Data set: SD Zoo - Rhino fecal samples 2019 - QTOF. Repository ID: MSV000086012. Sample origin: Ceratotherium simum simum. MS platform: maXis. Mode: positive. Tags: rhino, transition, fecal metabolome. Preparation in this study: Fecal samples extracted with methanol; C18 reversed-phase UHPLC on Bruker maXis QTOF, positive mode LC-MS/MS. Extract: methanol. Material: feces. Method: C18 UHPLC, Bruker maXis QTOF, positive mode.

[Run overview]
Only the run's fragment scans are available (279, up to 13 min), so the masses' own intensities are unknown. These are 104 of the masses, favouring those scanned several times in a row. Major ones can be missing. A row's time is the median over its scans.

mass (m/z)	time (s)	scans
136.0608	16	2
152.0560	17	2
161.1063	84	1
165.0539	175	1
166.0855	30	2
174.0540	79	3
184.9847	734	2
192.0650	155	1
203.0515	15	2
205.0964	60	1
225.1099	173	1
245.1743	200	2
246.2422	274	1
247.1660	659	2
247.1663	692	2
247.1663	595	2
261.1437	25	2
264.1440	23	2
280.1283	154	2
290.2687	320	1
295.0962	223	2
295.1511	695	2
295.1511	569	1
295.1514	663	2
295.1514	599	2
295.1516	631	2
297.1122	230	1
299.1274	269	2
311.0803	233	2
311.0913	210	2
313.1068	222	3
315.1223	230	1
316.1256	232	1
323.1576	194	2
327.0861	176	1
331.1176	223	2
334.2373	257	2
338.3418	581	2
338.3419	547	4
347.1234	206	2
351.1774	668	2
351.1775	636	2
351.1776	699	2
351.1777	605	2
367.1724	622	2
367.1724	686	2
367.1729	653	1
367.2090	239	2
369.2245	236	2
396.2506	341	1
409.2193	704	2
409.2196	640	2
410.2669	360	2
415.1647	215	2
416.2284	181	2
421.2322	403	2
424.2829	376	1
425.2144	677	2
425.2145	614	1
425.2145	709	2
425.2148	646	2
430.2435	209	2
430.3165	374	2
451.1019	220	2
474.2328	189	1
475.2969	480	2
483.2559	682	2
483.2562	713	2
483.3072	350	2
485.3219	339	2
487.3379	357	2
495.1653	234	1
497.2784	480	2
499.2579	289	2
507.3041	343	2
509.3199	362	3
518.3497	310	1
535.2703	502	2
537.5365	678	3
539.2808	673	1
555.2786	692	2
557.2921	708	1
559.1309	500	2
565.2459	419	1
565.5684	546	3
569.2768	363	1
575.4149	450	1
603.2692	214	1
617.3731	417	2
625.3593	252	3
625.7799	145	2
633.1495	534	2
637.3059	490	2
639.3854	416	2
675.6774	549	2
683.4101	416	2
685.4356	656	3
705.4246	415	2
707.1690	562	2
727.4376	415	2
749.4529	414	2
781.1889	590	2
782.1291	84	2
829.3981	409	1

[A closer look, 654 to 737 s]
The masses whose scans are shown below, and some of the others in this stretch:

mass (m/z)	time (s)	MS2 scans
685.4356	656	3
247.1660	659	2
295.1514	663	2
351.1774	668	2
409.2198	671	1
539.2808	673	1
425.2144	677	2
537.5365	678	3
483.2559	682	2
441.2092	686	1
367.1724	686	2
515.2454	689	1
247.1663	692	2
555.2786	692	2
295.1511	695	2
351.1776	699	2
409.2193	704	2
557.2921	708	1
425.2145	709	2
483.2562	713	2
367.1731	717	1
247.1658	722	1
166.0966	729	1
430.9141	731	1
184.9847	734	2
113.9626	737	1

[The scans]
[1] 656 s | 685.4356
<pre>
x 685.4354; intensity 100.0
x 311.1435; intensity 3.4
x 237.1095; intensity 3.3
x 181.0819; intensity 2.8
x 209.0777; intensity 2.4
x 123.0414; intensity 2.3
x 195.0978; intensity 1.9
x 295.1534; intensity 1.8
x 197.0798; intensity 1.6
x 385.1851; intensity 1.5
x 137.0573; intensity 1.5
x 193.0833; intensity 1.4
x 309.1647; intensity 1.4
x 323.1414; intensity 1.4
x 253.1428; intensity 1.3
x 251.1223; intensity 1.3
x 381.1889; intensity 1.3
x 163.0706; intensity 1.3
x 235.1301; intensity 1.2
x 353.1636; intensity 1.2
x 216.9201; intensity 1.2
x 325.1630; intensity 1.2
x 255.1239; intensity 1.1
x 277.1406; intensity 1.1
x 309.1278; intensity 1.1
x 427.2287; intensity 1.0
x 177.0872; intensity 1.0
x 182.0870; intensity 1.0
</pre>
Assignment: Tentative composition C42H63NaO4P+. Another ion of the same compound would help confirm this.

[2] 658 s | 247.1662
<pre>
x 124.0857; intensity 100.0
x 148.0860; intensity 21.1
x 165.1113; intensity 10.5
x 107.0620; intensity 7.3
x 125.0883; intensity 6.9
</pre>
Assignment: Tentative composition C12H19N6+.
Annotated peaks: 165.1113 C8H13N4+ (loss of C4H6N2); 148.0860 C8H10N3+ (loss of C4H9N3); 124.0857 C6H10N3+

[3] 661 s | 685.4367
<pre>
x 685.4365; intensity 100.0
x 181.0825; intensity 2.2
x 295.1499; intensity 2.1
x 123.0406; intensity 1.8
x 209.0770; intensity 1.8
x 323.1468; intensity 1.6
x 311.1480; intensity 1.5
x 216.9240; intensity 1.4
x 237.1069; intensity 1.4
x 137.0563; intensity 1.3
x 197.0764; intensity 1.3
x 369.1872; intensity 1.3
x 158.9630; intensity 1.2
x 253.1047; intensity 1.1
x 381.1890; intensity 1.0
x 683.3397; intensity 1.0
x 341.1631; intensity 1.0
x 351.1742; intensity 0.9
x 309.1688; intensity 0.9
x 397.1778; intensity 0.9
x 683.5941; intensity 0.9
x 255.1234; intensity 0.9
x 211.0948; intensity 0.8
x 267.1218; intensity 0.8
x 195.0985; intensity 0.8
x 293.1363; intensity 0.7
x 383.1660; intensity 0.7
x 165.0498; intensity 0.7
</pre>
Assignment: The ion is C42H63NaO4P+. Another ion of the same compound would help confirm this.

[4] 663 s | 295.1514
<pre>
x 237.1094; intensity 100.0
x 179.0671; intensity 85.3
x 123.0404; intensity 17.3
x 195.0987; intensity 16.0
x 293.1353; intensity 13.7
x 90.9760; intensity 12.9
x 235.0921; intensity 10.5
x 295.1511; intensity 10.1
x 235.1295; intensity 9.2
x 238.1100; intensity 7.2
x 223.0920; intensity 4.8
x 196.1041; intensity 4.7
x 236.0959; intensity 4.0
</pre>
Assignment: Tentative composition C14H24NaO5+.
Ranked candidates for C14H24O5 [M+Na]+: 1,2-bis[(4S)-2,2-dimethyl-1,3-dioxolan-4-yl]but-3-en-2-ol, C=CC(O)(CC1COC(C)(C)O1)C1COC(C)(C)O1, p=16%; other, p=84%
Annotated peaks: 295.1511 precursor; 235.1295 C12H20NaO3+ (loss of C2H4O2); 235.0921 C11H16NaO4+ (loss of C3H8O); 223.0920 C10H16NaO4+ (loss of C4H8O); 179.0671 C8H12NaO3+

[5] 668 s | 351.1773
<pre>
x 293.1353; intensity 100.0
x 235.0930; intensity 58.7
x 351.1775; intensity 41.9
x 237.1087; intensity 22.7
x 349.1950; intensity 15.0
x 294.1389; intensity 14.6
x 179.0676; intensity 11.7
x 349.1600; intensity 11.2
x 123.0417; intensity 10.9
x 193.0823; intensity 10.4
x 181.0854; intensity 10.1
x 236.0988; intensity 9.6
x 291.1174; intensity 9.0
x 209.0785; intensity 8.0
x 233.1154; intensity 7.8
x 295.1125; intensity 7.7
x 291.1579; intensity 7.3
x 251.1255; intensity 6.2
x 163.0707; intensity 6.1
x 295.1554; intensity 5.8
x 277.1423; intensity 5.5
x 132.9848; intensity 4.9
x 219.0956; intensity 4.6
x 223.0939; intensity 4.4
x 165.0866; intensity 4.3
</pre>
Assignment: Ion C17H28NaO6+, likely [M+Na]+ of C17H28O6; structure open.

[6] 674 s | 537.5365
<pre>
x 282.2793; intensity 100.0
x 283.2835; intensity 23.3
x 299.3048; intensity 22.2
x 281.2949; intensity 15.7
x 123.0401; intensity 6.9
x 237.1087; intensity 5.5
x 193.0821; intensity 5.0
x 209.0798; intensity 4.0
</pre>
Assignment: Tentatively N-[2-(hexadecanoylamino)ethyl]hexadecanamide, CCCCCCCCCCCCCCCC(=O)NCCNC(=O)CCCCCCCCCCCCCCC or a related isomer (C34H68N2O2, [M+H]+).
Annotated peaks: 299.3048 C18H39N2O+; 282.2793 C18H36NO+; 281.2949 C18H37N2+

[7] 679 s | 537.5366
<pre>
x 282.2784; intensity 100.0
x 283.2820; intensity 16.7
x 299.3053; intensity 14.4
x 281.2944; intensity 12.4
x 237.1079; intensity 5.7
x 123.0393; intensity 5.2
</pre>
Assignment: Tentatively N-[2-(hexadecanoylamino)ethyl]hexadecanamide, CCCCCCCCCCCCCCCC(=O)NCCNC(=O)CCCCCCCCCCCCCCC or a related isomer (C34H68N2O2, [M+H]+).
Annotated peaks: 299.3053 C18H39N2O+; 282.2784 C18H36NO+; 281.2944 C18H37N2+

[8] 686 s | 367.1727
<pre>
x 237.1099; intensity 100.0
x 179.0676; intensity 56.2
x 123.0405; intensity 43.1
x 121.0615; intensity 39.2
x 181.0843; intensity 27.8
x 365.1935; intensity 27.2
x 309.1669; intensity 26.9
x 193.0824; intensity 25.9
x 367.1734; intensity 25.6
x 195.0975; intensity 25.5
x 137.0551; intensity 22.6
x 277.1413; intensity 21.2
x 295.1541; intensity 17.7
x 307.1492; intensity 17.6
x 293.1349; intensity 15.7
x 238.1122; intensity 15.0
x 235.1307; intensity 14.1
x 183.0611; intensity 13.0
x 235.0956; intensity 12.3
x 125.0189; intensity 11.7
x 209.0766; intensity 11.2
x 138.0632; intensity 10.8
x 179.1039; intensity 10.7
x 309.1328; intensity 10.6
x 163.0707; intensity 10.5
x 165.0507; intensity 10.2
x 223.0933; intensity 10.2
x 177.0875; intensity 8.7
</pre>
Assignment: Tentative composition C19H23N6S+. This scan alone may not settle the call.

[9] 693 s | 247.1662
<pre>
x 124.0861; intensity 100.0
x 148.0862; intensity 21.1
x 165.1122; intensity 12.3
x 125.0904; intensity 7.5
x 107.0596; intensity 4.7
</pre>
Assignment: Tentative composition C12H19N6+.
Annotated peaks: 165.1122 C8H13N4+ (loss of C4H6N2); 148.0862 C8H10N3+ (loss of C4H9N3); 124.0861 C6H10N3+; 107.0596 C6H7N2+

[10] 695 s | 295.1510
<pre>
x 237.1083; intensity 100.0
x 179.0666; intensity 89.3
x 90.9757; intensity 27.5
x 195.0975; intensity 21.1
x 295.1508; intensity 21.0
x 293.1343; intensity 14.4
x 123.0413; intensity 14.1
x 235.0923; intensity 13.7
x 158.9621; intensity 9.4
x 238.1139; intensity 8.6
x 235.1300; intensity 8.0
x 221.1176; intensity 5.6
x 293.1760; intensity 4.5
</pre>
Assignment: Tentative composition C14H24NaO5+.
Ranked candidates for C14H24O5 [M+Na]+: 1,2-bis[(4S)-2,2-dimethyl-1,3-dioxolan-4-yl]but-3-en-2-ol, C=CC(O)(CC1COC(C)(C)O1)C1COC(C)(C)O1, p=16%; other, p=84%
Annotated peaks: 295.1508 precursor; 235.0923 C11H16NaO4+ (loss of C3H8O); 221.1176 C13H17O3+; 195.0975 C9H16NaO3+; 179.0666 C8H12NaO3+

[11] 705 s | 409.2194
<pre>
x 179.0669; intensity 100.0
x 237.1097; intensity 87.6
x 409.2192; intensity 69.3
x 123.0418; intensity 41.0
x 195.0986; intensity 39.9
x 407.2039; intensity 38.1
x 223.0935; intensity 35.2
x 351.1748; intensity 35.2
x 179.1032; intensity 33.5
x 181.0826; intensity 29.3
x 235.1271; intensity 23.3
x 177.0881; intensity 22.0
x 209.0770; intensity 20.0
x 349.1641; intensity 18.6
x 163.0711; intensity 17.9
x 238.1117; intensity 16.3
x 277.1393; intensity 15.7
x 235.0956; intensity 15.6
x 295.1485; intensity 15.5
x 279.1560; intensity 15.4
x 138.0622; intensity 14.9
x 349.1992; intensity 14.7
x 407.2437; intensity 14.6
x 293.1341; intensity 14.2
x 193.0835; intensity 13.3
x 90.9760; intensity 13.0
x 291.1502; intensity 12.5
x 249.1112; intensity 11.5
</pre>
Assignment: Tentative composition C20H34NaO7+. This scan alone may not settle the call.
Annotated peaks: 409.2192 precursor; 295.1485 C14H24NaO5+; 293.1341 C14H22NaO5+; 277.1393 C14H22NaO4+; 235.1271 C12H20NaO3+; 209.0770 C9H14NaO4+; 181.0826 C8H14NaO3+; 179.1032 C9H16NaO2+; 179.0669 C8H12NaO3+; 163.0711 C8H12NaO2+

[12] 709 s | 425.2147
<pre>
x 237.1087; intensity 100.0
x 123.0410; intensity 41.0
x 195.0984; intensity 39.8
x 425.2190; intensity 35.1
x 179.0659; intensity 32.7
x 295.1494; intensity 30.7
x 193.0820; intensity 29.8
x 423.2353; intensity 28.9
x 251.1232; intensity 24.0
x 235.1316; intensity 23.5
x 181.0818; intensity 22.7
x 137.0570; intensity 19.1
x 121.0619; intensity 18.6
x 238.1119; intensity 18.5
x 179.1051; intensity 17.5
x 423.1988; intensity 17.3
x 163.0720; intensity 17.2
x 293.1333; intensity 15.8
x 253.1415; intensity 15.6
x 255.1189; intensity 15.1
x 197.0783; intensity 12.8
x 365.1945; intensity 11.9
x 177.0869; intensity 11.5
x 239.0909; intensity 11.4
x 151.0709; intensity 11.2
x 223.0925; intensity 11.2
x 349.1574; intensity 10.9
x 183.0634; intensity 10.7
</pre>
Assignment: Ion C20H34NaO8+, likely [M+Na]+ of C20H34O8; structure open.
Annotated peaks: 365.1945 C20H29O6+; 349.1574 C17H26NaO6+ (loss of C3H8O2); 293.1333 C14H22NaO5+; 251.1232 C12H20NaO4+; 239.0909 C12H15O5+; 235.1316 C14H19O3+; 193.0820 C9H14NaO3+; 183.0634 C9H11O4+; 181.0818 C8H14NaO3+; 179.1051 C11H15O2+; 179.0659 C8H12NaO3+; 177.0869 C9H14NaO2+; 163.0720 C8H12NaO2+; 151.0709 C7H12NaO2+; 121.0619 C6H10NaO+

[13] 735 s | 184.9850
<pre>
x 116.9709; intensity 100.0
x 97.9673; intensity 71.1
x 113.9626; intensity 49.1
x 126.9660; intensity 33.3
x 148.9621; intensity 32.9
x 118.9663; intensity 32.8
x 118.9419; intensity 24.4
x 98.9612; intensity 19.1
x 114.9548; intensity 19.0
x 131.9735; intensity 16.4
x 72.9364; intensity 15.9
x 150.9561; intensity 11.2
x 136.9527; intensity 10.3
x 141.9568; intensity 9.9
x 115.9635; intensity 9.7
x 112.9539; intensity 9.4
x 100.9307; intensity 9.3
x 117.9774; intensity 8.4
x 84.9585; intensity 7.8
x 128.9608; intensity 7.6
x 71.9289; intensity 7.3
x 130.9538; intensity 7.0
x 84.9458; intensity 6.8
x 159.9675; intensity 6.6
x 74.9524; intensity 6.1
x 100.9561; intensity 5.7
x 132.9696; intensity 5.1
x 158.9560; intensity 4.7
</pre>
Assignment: Likely inorganic or metal-containing ion.

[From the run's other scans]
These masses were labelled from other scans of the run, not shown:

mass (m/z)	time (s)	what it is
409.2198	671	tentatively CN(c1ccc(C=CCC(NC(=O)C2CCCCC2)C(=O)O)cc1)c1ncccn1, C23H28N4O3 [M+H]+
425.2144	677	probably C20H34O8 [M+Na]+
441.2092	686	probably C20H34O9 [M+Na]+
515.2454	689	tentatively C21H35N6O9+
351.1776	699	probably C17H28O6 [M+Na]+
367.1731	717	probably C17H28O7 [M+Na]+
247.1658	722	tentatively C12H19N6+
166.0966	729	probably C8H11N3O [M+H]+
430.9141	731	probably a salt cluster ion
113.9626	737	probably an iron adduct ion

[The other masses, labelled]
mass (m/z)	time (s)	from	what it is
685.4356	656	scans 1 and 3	tentatively C42H63NaO4P+
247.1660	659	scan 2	tentatively C12H19N6+
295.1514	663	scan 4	tentatively C14H24NaO5+
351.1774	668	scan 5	probably C17H28O6 [M+Na]+
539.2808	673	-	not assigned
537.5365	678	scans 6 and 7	tentatively N-[2-(hexadecanoylamino)ethyl]hexadecanamide or an isomer, C34H68N2O2 [M+H]+, usually a lab contaminant
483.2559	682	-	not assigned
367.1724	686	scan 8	tentatively C19H23N6S+
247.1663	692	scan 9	tentatively C12H19N6+
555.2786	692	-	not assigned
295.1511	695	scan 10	tentatively C14H24NaO5+
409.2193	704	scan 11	tentatively C20H34NaO7+
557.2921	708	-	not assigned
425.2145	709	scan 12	probably C20H34O8 [M+Na]+
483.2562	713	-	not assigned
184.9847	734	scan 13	probably an inorganic or metal-containing ion